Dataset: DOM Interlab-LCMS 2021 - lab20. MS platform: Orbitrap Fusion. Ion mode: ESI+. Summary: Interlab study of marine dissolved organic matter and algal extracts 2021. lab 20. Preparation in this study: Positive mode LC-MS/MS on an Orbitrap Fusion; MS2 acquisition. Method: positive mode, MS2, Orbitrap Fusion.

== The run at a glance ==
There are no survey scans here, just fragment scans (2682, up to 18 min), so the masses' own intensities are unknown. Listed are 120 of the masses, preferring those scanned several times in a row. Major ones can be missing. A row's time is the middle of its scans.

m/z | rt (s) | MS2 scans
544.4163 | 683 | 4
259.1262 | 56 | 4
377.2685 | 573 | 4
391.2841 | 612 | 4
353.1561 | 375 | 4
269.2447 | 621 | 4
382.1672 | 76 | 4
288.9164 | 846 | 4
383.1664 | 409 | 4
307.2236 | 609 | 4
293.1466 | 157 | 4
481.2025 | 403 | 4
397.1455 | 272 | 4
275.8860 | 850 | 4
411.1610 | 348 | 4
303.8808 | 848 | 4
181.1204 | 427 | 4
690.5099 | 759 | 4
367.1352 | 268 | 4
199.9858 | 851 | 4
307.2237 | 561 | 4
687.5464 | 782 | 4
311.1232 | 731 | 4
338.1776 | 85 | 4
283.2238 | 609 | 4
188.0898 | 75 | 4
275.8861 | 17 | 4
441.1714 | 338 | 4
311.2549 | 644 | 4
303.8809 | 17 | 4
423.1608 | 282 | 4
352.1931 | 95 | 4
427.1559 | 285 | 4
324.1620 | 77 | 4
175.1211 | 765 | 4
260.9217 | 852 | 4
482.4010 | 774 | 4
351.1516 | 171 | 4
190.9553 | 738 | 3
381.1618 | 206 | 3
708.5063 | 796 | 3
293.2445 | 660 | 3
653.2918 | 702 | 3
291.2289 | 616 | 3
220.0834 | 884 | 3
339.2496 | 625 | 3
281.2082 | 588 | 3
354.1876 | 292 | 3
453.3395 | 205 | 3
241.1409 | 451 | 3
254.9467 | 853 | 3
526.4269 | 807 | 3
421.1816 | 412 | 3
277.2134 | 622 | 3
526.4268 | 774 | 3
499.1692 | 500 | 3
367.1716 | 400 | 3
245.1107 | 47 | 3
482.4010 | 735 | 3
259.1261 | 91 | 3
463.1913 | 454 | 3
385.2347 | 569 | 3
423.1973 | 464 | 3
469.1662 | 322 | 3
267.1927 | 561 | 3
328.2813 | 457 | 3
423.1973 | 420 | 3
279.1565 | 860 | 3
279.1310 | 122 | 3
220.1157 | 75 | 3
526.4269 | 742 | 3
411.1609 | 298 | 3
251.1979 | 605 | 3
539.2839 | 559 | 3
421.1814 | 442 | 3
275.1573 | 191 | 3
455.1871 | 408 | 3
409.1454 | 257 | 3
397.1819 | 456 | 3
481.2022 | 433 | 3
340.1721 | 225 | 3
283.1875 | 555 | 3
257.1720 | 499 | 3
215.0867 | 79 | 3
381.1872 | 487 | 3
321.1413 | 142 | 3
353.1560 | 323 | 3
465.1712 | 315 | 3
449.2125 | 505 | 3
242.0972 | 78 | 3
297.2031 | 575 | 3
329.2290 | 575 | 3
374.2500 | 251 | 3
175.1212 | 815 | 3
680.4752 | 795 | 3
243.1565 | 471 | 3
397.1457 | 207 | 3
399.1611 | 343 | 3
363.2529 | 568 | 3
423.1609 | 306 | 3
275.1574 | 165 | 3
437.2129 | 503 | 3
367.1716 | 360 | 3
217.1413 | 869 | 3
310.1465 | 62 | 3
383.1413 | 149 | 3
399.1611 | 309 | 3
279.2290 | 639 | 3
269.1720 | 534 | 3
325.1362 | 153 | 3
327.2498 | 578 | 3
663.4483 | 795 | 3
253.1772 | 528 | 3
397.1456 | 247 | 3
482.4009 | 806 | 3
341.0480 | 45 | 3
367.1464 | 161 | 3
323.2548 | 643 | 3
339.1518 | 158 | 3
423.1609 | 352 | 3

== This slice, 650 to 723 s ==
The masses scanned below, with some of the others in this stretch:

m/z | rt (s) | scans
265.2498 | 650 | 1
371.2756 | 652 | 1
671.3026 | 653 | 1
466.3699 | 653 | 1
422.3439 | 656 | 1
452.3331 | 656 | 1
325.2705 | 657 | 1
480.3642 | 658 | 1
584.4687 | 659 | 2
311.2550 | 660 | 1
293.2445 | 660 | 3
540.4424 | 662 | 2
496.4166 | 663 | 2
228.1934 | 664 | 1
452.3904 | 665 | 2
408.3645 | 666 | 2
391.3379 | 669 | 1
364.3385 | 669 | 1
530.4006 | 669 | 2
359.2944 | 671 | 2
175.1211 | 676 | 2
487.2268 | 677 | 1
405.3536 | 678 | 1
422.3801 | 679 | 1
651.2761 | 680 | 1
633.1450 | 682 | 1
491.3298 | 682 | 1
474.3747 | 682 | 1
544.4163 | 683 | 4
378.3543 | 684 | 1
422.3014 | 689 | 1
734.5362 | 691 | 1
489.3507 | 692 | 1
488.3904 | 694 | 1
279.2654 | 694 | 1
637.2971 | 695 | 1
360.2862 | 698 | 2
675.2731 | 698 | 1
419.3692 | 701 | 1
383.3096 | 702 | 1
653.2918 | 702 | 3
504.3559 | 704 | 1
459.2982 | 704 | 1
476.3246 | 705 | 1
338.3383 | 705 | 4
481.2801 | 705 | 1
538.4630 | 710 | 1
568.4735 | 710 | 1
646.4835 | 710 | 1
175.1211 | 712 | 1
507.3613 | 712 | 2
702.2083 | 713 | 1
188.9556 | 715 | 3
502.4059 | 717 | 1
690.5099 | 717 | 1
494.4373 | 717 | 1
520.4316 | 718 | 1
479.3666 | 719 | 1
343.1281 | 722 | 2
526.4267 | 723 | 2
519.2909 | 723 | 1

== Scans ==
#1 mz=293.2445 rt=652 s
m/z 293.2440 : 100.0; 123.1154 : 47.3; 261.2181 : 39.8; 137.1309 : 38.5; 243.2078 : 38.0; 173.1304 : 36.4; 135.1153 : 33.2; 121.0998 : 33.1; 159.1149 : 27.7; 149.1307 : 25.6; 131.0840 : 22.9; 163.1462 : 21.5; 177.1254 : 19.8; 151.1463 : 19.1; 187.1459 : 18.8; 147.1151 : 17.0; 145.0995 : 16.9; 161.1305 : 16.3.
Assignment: The ion is C19H33O2+.
Fragment ions:
  121.0998 = C9H13+
  123.1154 = C9H15+
  131.0840 = C10H11+
  135.1153 = C10H15+
  137.1309 = C10H17+
  145.0995 = C11H13+
  147.1151 = C11H15+
  149.1307 = C11H17+
  151.1463 = C11H19+
  159.1149 = C12H15+
  161.1305 = C12H17+
  163.1462 = C12H19+
  177.1254 = C12H17O+
  243.2078 = C18H27+
  261.2181 = C18H29O+ loss of CH4O
  293.2440 = C19H33O2+ precursor

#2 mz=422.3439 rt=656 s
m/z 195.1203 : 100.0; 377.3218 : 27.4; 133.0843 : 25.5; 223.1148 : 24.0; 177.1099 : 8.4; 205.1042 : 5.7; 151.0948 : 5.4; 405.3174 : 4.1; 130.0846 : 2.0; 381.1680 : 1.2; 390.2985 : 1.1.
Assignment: Best ion formula, uncertain: C22H48NO6+.
Fragment ions:
  151.0948 = C6H15O4+
  195.1203 = C8H19O5+
  205.1042 = C9H17O5+
  223.1148 = C9H19O6+
  377.3218 = C21H45O5+ loss of CH3NO
  405.3174 = C22H45O6+ loss of NH3

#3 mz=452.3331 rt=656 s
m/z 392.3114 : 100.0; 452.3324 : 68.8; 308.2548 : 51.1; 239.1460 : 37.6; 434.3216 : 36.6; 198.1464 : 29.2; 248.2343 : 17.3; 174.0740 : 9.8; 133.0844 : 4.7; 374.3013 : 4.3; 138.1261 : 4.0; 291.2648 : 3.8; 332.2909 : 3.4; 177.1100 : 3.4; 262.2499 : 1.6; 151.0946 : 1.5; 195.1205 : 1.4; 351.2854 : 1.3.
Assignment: Likely formula C26H45NO5 ([M+H]+, ion C26H46NO5+).
Fragment ions:
  138.1261 = C9H16N+
  174.0740 = C7H12NO4+
  198.1464 = C11H20NO2+
  248.2343 = C17H30N+
  308.2548 = C19H34NO2+
  374.3013 = C24H40NO2+ loss of C2H6O3
  392.3114 = C24H42NO3+ loss of C2H4O2
  434.3216 = C26H44NO4+ loss of H2O
  452.3324 = C26H46NO5+ precursor

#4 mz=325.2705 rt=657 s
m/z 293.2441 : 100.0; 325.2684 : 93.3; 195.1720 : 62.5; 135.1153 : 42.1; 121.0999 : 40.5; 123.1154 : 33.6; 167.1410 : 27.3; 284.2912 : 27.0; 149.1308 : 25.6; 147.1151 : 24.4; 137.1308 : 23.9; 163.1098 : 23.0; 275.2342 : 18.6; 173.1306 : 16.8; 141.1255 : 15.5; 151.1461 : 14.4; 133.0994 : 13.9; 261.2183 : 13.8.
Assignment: The ion is C20H37O3+.
Fragment ions:
  121.0999 = C9H13+
  123.1154 = C9H15+
  133.0994 = C10H13+
  135.1153 = C10H15+
  137.1308 = C10H17+
  141.1255 = C9H17O+
  147.1151 = C11H15+
  149.1308 = C11H17+
  151.1461 = C11H19+
  163.1098 = C11H15O+
  167.1410 = C11H19O+
  173.1306 = C13H17+
  195.1720 = C13H23O+
  261.2183 = C18H29O+
  275.2342 = C19H31O+
  293.2441 = C19H33O2+ loss of CH4O
  325.2684 = C20H37O3+ precursor

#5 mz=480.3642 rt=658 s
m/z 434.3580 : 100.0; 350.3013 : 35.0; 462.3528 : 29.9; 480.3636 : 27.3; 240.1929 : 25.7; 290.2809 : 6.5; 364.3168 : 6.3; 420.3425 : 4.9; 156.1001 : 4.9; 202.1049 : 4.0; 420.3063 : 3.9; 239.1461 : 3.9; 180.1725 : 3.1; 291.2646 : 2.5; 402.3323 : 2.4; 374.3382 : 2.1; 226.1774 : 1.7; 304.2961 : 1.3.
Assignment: Best ion formula, uncertain: C28H50NO5+.
Fragment ions:
  156.1001 = C8H14NO2+
  240.1929 = C14H26NO2+
  290.2809 = C20H36N+
  350.3013 = C22H40NO2+
  364.3168 = C23H42NO2+
  420.3425 = C26H46NO3+ loss of C2H4O2
  434.3580 = C27H48NO3+ loss of CH2O2
  462.3528 = C28H48NO4+ loss of H2O
  480.3636 = C28H50NO5+ precursor

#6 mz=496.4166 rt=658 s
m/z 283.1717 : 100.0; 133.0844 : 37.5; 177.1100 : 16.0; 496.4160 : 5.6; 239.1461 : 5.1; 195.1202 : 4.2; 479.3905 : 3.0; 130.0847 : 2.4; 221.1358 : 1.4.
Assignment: Likely formula C26H54O7 ([M+NH4]+, ion C26H58NO7+). Class: Organooxygen compounds.
Candidates for C26H54O7 [M+NH4]+, with the chance of each:
  43% 3,6,9,12,15,18-Hexaoxadotriacontan-1-ol, CCCCCCCCCCCCCCOCCOCCOCCOCCOCCOCCO
  7% CCCCCCCCCCCCC(C)OCCOCCOCCOCCOCCOCCO (in silico)
  50% not listed
Fragment ions:
  195.1202 = C8H19O5+
  239.1461 = C10H23O6+
  283.1717 = C12H27O7+
  496.4160 = C26H58NO7+ precursor

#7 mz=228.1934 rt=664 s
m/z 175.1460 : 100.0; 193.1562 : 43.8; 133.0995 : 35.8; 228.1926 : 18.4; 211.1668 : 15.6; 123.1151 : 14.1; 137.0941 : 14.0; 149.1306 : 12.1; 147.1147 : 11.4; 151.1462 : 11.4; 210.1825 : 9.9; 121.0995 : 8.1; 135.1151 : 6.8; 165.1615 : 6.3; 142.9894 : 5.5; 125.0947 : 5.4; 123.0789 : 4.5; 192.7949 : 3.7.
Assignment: The ion is C13H26NO2+.
Fragment ions:
  121.0995 = C9H13+
  123.0789 = C8H11O+
  123.1151 = C9H15+
  125.0947 = C8H13O+
  133.0995 = C10H13+
  135.1151 = C10H15+
  147.1147 = C11H15+
  149.1306 = C11H17+
  151.1462 = C11H19+ loss of C2H7NO2
  165.1615 = C12H21+ loss of CH5NO2
  175.1460 = C13H19+ loss of 2 H2O + NH3
  193.1562 = C13H21O+ loss of H2O + NH3
  210.1825 = C13H24NO+ loss of H2O
  211.1668 = C13H23O2+ loss of NH3
  228.1926 = C13H26NO2+ precursor

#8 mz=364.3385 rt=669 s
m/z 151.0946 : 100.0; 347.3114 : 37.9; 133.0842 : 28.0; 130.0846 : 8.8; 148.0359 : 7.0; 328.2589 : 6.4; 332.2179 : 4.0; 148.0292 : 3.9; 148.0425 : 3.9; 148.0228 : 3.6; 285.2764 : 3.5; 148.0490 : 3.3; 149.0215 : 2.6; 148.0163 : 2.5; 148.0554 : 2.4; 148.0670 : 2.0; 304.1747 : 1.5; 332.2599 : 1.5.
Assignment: Likely formula C20H42O4 ([M+NH4]+, ion C20H46NO4+).
Candidates for C20H42O4 [M+NH4]+, with the chance of each:
  45% 2-[2-(2-tetradecoxyethoxy)ethoxy]ethanol, CCCCCCCCCCCCCCOCCOCCOCCO
  3% CCC(C)CCCCCCCCCCOCCOCCOCCO (in silico)
  52% not listed
Fragment ions:
  151.0946 = C6H15O4+
  347.3114 = C20H43O4+ loss of NH3

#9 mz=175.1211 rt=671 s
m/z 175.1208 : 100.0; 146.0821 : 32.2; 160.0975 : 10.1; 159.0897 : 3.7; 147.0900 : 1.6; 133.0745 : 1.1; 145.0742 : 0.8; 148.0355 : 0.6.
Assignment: Likely formula C11H14N2 ([M+H]+, ion C11H15N2+).
Candidates, with the chance of each:
  19% 6-methyl-2-propyl-1H-benzimidazole, CCCc1nc2ccc(C)cc2[nH]1 as [M+H]+
  3% 1-ethyl-2,3-dimethylbenzimidazol-3-ium, CCn1c(C)[n+](C)c2ccccc21 as [M]+
  78% not listed
Fragment ions:
  146.0821 = C9H10N2+•
  147.0900 = C9H11N2+ loss of C2H4
  159.0897 = C10H11N2+ loss of CH4
  160.0975 = C10H12N2+•
  175.1208 = C11H15N2+ precursor

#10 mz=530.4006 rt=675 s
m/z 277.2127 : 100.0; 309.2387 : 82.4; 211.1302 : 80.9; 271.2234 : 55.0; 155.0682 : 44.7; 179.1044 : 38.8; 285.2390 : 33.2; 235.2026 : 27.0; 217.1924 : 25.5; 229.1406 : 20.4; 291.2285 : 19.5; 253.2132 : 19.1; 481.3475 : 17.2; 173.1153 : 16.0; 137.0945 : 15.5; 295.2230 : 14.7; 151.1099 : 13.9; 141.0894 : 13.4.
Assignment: Ranked ion formulas (unconfirmed): C29H56NO7+, score 0.80. If C29H56NO7+: assigned ions: 481.3475 C28H49O6+, 309.2387 C19H33O3+, 295.2230 C18H31O3+, 291.2285 C19H31O2+, 285.2390 C17H33O3+, 277.2127 C18H29O2+, 271.2234 C16H31O3+, 253.2132 C16H29O2+, 235.2026 C16H27O+, 229.1406 C12H21O4+, 217.1924 C16H25+, 211.1302 C12H19O3+, 179.1044 C11H15O2+, 173.1153 C9H17O3+, 155.0682 C8H11O3+, 151.1099 C10H15O+, 141.0894 C8H13O2+, 137.0945 C9H13O+. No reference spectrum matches.

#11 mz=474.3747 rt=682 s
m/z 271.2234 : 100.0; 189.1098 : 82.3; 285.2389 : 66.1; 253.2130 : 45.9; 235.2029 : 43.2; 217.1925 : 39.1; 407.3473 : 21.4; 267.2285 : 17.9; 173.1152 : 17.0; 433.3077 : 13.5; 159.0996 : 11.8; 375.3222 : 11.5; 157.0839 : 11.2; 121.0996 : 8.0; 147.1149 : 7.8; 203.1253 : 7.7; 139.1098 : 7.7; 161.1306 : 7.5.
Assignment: Likely formula C26H48O6 ([M+NH4]+, ion C26H52NO6+).
Fragment ions:
  121.0996 = C9H13+
  139.1098 = C9H15O+
  147.1149 = C11H15+
  157.0839 = C8H13O3+
  159.0996 = C8H15O3+
  161.1306 = C12H17+
  173.1152 = C9H17O3+
  189.1098 = C9H17O4+
  203.1253 = C10H19O4+
  217.1925 = C16H25+
  235.2029 = C16H27O+
  253.2130 = C16H29O2+
  267.2285 = C17H31O2+
  271.2234 = C16H31O3+
  285.2389 = C17H33O3+
  375.3222 = C25H43O2+

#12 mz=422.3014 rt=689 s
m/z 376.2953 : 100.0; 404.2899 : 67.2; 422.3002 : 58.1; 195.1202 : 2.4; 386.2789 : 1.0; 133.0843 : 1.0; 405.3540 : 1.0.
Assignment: The ion is C28H40NO2+.
Fragment ions:
  376.2953 = C27H38N+ loss of CH2O2
  404.2899 = C28H38NO+ loss of H2O
  422.3002 = C28H40NO2+ precursor

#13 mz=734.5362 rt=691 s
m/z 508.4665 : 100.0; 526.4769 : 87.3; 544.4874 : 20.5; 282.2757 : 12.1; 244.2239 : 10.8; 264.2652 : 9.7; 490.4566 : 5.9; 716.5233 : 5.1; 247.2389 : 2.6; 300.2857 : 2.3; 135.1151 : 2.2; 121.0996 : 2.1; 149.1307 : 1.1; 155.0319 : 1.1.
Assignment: Ranked ion formulas (unconfirmed): C39H76NO11+, score 0.41; C38H77N3O8P+, score 0.09. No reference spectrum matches.

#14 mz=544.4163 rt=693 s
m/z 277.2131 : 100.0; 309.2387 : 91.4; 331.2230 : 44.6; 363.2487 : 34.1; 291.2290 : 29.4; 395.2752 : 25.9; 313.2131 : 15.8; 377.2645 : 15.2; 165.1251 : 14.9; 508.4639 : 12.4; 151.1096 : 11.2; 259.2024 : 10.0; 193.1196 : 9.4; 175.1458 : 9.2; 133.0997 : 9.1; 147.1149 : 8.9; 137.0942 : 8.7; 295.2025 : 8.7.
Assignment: Likely formula C30H54O7 ([M+NH4]+, ion C30H58NO7+).
Fragment ions:
  133.0997 = C10H13+
  137.0942 = C9H13O+
  147.1149 = C11H15+
  151.1096 = C10H15O+
  165.1251 = C11H17O+
  175.1458 = C13H19+
  193.1196 = C12H17O2+
  259.2024 = C18H27O+
  277.2131 = C18H29O2+
  291.2290 = C19H31O2+
  295.2025 = C21H27O+
  309.2387 = C19H33O3+

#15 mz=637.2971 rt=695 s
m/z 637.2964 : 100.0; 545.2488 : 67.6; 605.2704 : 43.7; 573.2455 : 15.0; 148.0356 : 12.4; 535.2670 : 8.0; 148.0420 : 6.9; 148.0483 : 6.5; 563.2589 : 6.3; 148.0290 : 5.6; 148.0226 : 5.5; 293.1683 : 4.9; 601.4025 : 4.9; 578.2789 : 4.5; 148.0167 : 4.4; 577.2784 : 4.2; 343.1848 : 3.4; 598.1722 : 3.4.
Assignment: Likely formula C37H40N4O6 ([M+H]+, ion C37H41N4O6+). Class: Tetrapyrroles and derivatives. A better scan would help confirm this.
Candidates for C37H40N4O6 [M+H]+, with the chance of each:
  21% C=Cc1c(C)c2cc3nc(c(CC(=O)OC)c4nc(cc5[nH]c(cc1[nH]2)c(C)c5CC)C(C)=C4C(=O)OC)C(=CCC(=O)OC)C3C
  3% C=Cc1c(C)c2cc3nc(c(CCC(=O)OC)c4nc(cc5[nH]c(cc1[nH]2)c(C)c5CC)C(C)=C4C(=O)OC)C(CCC(=O)O)=C3C
  76% not listed
Fragment ions:
  148.0226 = C4H6NO5+
  148.0483 = C7H6N3O+
  293.1683 = C12H25N2O6+
  535.2670 = C35H37NO4+•
  545.2488 = C34H33N4O3+ loss of C3H8O3
  563.2589 = C34H35N4O4+ loss of C3H6O2
  605.2704 = C36H37N4O5+ loss of CH4O
  637.2964 = C37H41N4O6+ precursor

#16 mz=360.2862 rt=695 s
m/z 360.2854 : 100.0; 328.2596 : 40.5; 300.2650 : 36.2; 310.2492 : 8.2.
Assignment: The ion is C23H38NO2+.
Fragment ions:
  300.2650 = C21H34N+ loss of C2H4O2
  310.2492 = C22H32N+
  328.2596 = C22H34NO+ loss of CH4O
  360.2854 = C23H38NO2+ precursor

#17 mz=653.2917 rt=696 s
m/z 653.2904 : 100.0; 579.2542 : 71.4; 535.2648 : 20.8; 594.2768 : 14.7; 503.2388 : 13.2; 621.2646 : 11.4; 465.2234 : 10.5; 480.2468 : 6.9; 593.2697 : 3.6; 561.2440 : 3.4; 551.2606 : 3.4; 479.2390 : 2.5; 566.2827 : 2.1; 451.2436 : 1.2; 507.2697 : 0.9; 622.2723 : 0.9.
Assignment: Likely formula C37H40N4O7 ([M+H]+, ion C37H41N4O7+). Class: Tetrapyrroles and derivatives.
Candidates for C37H40N4O7 [M+H]+, with the chance of each:
  30% C=Cc1c(C)c2cc3nc(c4c5nc(cc6[nH]c(cc1[nH]2)c(C)c6CC)C(C)=C5C(=O)OC4(OC)C(=O)OC)C(CCC(=O)OC)C3C
  24% C=Cc1c2[nH]c(c1C)C=C1N=C(C(=C(O)C(=O)OC)C3=NC(=CC4=NC(=C2)C(C)=C4CC)C(C)=C3C(=O)OC)C(CCC(=O)OC)C1C
  3% CCC1=C(C=O)c2cc3[nH]c(cc4nc(c5c6[nH]c(cc1n2)c(C)c6C(=O)C5(OC)C(=O)OC)C(CCC(=O)OC)C4C)c(C)c3CC (in silico)
  43% not listed
Fragment ions:
  465.2234 = C29H29N4O2+
  480.2468 = C32H34NO3+
  503.2388 = C32H31N4O2+
  535.2648 = C33H35N4O3+
  561.2440 = C34H33N4O4+ loss of C3H8O3
  579.2542 = C34H35N4O5+ loss of C3H6O2
  593.2697 = C35H37N4O5+ loss of C2H4O2
  621.2646 = C36H37N4O6+ loss of CH4O
  653.2904 = C37H41N4O7+ precursor

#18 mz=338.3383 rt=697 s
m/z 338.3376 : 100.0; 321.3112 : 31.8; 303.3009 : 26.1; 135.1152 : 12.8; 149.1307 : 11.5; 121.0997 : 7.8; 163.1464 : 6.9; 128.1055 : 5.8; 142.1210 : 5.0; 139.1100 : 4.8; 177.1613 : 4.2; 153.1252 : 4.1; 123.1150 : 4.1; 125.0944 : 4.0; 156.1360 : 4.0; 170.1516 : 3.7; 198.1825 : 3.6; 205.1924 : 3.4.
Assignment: Tentatively the lipid FA 22:1 amide (C22H43NO, [M+H]+).
Fragment ions:
  121.0997 = C9H13+
  123.1150 = C9H15+
  125.0944 = C8H13O+
  128.1055 = C7H14NO+
  135.1152 = C10H15+
  139.1100 = C9H15O+
  142.1210 = C8H16NO+
  149.1307 = C11H17+
  153.1252 = C10H17O+
  156.1360 = C9H18NO+
  163.1464 = C12H19+
  170.1516 = C10H20NO+
  177.1613 = C13H21+
  198.1825 = C12H24NO+
  303.3009 = C22H39+ loss of H2O + NH3
  321.3112 = C22H41O+ loss of NH3
  338.3376 = C22H44NO+ precursor

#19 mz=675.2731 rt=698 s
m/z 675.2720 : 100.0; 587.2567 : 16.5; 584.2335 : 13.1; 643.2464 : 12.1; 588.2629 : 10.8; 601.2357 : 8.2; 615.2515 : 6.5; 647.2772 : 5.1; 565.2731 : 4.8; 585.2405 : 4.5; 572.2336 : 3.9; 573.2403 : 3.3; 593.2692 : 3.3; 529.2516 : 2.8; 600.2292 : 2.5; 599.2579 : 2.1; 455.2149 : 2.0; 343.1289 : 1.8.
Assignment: Elutes with scan 17, and the two masses fit one molecule, C37H40N4O7, as [M+H]+ there and [M+Na]+ here. That would make the ion C37H40N4NaO7+.
Candidates for C37H40N4O7 [M+Na]+, with the chance of each:
  15% C=Cc1c(C)c2cc3nc(c4c5nc(cc6[nH]c(cc1[nH]2)c(C)c6CC)C(C)=C5C(=O)OC4(OC)C(=O)OC)C(CCC(=O)OC)C3C
  4% C=Cc1c(C)c2cc3nc(c(C(=O)C(=O)OC)c4nc(cc5[nH]c(cc1[nH]2)c(C)c5CC)C(C)=C4C(=O)OC)C(CCC(=O)OC)C3C (in silico)
  81% not listed
Fragment ions:
  343.1289 = C23H19O3+
  573.2403 = C33H34N4NaO4+
  593.2692 = C35H37N4O5+ loss of C2H3NaO2
  600.2292 = C36H35NNaO6+ loss of CH5N3O
  615.2515 = C35H36N4NaO5+ loss of C2H4O2
  643.2464 = C36H36N4NaO6+ loss of CH4O
  647.2772 = C36H40N4NaO6+ loss of CO
  675.2720 = C37H40N4NaO7+ precursor

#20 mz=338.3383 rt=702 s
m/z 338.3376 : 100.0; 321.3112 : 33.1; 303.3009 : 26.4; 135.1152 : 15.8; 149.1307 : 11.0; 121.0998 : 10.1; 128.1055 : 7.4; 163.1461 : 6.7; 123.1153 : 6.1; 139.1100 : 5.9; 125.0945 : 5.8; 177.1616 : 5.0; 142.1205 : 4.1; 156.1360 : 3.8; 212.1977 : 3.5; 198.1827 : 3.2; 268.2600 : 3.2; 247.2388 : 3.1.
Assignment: Tentatively the lipid FA 22:1 amide (C22H43NO, [M+H]+).
Fragment ions:
  121.0998 = C9H13+
  123.1153 = C9H15+
  125.0945 = C8H13O+
  128.1055 = C7H14NO+
  135.1152 = C10H15+
  139.1100 = C9H15O+
  142.1205 = C8H16NO+
  149.1307 = C11H17+
  156.1360 = C9H18NO+
  163.1461 = C12H19+
  177.1616 = C13H21+
  198.1827 = C12H24NO+
  212.1977 = C13H26NO+
  268.2600 = C17H34NO+ loss of C5H10
  303.3009 = C22H39+ loss of H2O + NH3
  321.3112 = C22H41O+ loss of NH3
  338.3376 = C22H44NO+ precursor

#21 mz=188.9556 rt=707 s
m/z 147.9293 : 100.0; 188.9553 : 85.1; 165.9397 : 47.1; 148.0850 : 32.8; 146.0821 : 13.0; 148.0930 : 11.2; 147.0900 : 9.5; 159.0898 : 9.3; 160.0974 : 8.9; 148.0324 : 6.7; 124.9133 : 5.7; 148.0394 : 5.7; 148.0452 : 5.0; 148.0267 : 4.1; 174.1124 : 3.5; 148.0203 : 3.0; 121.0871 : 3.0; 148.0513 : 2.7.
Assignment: Formula: undetermined. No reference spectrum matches.

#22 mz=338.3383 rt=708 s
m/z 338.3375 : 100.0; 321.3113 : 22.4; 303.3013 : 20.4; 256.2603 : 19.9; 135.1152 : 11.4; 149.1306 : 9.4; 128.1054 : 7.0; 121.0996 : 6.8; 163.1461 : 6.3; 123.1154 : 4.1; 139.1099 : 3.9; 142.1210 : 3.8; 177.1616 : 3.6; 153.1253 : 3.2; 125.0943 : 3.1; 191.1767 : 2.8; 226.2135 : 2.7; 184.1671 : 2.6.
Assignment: Likely the lipid FA 22:1 amide (C22H43NO, [M+H]+).
Fragment ions:
  121.0996 = C9H13+
  123.1154 = C9H15+
  125.0943 = C8H13O+
  128.1054 = C7H14NO+
  135.1152 = C10H15+
  139.1099 = C9H15O+
  142.1210 = C8H16NO+
  149.1306 = C11H17+
  153.1253 = C10H17O+
  163.1461 = C12H19+
  177.1616 = C13H21+
  184.1671 = C11H22NO+
  226.2135 = C14H28NO+
  256.2603 = C16H34NO+ loss of C6H10
  303.3013 = C22H39+ loss of H2O + NH3
  321.3113 = C22H41O+ loss of NH3
  338.3375 = C22H44NO+ precursor

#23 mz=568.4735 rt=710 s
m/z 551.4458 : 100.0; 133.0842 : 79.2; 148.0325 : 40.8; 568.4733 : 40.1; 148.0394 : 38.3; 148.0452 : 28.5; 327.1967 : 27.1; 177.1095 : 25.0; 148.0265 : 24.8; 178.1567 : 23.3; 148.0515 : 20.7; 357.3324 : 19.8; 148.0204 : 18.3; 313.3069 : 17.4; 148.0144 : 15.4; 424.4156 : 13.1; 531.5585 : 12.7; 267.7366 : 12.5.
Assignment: Neutral losses: NH3 to 551.4458. Fragments with one fitting formula: 133.0842 C6H13O3+. Often a marker: 133.0842 (polyethylene glycol unit); isomers are possible. Formula: undetermined. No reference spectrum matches.

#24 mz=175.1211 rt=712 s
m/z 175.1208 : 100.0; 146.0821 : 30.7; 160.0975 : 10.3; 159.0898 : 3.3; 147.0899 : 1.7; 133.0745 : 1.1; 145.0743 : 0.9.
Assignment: Likely formula C11H14N2 ([M+H]+, ion C11H15N2+).
Candidates, with the chance of each:
  19% 6-methyl-2-propyl-1H-benzimidazole, CCCc1nc2ccc(C)cc2[nH]1 as [M+H]+
  3% 1-ethyl-2,3-dimethylbenzimidazol-3-ium, CCn1c(C)[n+](C)c2ccccc21 as [M]+
  78% not listed
Fragment ions:
  146.0821 = C9H10N2+•
  147.0899 = C9H11N2+ loss of C2H4
  159.0898 = C10H11N2+ loss of CH4
  160.0975 = C10H12N2+•
  175.1208 = C11H15N2+ precursor

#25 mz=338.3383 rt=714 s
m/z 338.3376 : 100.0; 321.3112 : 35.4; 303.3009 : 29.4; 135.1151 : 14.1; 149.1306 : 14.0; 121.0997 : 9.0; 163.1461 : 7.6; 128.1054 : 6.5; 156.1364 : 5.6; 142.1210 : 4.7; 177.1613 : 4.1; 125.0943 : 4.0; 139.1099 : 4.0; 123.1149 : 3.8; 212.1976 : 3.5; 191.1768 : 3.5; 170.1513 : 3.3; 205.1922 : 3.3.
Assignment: Tentatively the lipid FA 22:1 amide (C22H43NO, [M+H]+).
Fragment ions:
  121.0997 = C9H13+
  123.1149 = C9H15+
  125.0943 = C8H13O+
  128.1054 = C7H14NO+
  135.1151 = C10H15+
  139.1099 = C9H15O+
  142.1210 = C8H16NO+
  149.1306 = C11H17+
  156.1364 = C9H18NO+
  163.1461 = C12H19+
  170.1513 = C10H20NO+
  177.1613 = C13H21+
  212.1976 = C13H26NO+
  303.3009 = C22H39+ loss of H2O + NH3
  321.3112 = C22H41O+ loss of NH3
  338.3376 = C22H44NO+ precursor

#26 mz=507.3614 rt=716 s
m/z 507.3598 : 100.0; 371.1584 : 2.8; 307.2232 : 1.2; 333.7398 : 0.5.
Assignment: Best ion formula, uncertain: C28H52NaO6+. This ion alone may not settle the call.

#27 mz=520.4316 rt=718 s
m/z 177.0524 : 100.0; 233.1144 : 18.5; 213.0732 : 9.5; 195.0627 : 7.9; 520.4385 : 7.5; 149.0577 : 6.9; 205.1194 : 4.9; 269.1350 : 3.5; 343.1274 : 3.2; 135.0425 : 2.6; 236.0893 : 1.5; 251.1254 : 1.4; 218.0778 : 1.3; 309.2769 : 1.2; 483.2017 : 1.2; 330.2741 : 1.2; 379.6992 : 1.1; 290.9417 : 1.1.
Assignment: Likely formula C32H54O4 ([M+NH4]+, ion C32H58NO4+).
Fragment ions:
  149.0577 = C9H9O2+
  177.0524 = C10H9O3+
  195.0627 = C10H11O4+
  205.1194 = C13H17O2+
  233.1144 = C14H17O3+

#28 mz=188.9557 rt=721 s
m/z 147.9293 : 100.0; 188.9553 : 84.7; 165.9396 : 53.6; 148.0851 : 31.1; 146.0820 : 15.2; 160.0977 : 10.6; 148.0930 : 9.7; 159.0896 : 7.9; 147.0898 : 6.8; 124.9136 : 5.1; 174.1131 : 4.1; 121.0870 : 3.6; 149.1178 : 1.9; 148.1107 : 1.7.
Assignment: Formula: undetermined. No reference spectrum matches.

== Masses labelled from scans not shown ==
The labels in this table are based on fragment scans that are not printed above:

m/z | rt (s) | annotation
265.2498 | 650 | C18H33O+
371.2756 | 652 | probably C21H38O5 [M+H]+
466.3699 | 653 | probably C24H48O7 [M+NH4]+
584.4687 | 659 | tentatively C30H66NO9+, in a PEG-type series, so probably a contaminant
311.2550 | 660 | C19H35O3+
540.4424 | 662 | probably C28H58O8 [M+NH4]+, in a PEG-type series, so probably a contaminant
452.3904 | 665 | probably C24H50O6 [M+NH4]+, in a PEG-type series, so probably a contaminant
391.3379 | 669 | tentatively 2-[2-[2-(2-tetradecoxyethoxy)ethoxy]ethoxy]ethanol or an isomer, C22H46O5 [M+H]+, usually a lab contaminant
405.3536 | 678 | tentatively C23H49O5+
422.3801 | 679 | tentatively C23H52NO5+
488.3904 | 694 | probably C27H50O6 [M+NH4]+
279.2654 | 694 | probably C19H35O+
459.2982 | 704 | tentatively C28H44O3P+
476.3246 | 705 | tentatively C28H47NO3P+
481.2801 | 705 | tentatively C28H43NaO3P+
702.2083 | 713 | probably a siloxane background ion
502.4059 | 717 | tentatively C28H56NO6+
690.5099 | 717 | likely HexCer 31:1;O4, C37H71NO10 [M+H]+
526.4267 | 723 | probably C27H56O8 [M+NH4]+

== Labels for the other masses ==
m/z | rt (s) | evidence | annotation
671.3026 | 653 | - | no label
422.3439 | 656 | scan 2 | tentatively C22H48NO6+
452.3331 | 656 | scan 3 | probably C26H45NO5 [M+H]+
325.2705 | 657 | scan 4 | C20H37O3+
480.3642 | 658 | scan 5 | tentatively C28H50NO5+
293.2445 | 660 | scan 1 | C19H33O2+
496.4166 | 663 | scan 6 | probably C26H54O7 [M+NH4]+, in a PEG-type series, so probably a contaminant
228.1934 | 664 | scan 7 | C13H26NO2+
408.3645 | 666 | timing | probably [M+NH4]+ of the molecule that gives 391.3379 (C22H46O5), usually a lab contaminant
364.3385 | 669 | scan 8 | probably C20H42O4 [M+NH4]+, in a PEG-type series, so probably a contaminant
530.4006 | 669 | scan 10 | no label
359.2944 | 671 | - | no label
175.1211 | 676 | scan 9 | probably C11H14N2 [M+H]+
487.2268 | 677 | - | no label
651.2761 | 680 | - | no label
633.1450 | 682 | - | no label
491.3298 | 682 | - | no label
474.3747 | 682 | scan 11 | probably C26H48O6 [M+NH4]+
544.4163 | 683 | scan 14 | probably C30H54O7 [M+NH4]+
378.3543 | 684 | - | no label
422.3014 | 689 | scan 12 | C28H40NO2+
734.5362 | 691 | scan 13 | no label
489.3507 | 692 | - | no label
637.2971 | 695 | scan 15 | probably C37H40N4O6 [M+H]+
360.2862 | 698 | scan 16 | C23H38NO2+
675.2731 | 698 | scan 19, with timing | probably [M+Na]+ of the molecule that gives 653.2918 (C37H40N4O7)
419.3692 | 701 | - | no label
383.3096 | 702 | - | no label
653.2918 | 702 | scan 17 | probably C37H40N4O7 [M+H]+
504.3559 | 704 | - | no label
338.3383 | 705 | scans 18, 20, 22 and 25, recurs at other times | likely FA 22:1 amide, C22H43NO [M+H]+, usually a lab contaminant (perhaps background, or a peak's tail)
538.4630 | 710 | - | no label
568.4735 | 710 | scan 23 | no label
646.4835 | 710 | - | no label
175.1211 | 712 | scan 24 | probably C11H14N2 [M+H]+
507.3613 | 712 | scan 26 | tentatively C28H52NaO6+
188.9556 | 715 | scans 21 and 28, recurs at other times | no label (perhaps background, or a peak's tail)
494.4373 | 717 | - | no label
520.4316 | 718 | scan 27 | probably C32H54O4 [M+NH4]+
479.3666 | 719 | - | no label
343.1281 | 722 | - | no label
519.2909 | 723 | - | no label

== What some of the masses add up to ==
- At 669 s, 2 masses probably come from one molecule, tentatively 2-[2-[2-(2-tetradecoxyethoxy)ethoxy]ethoxy]ethanol or an isomer (C22H46O5), usually a lab contaminant: 391.3379 [M+H]+ and 408.3645 [M+NH4]+.
- At 702 s, 2 masses probably come from one molecule, C37H40N4O7: 653.2918 [M+H]+ and 675.2731 [M+Na]+.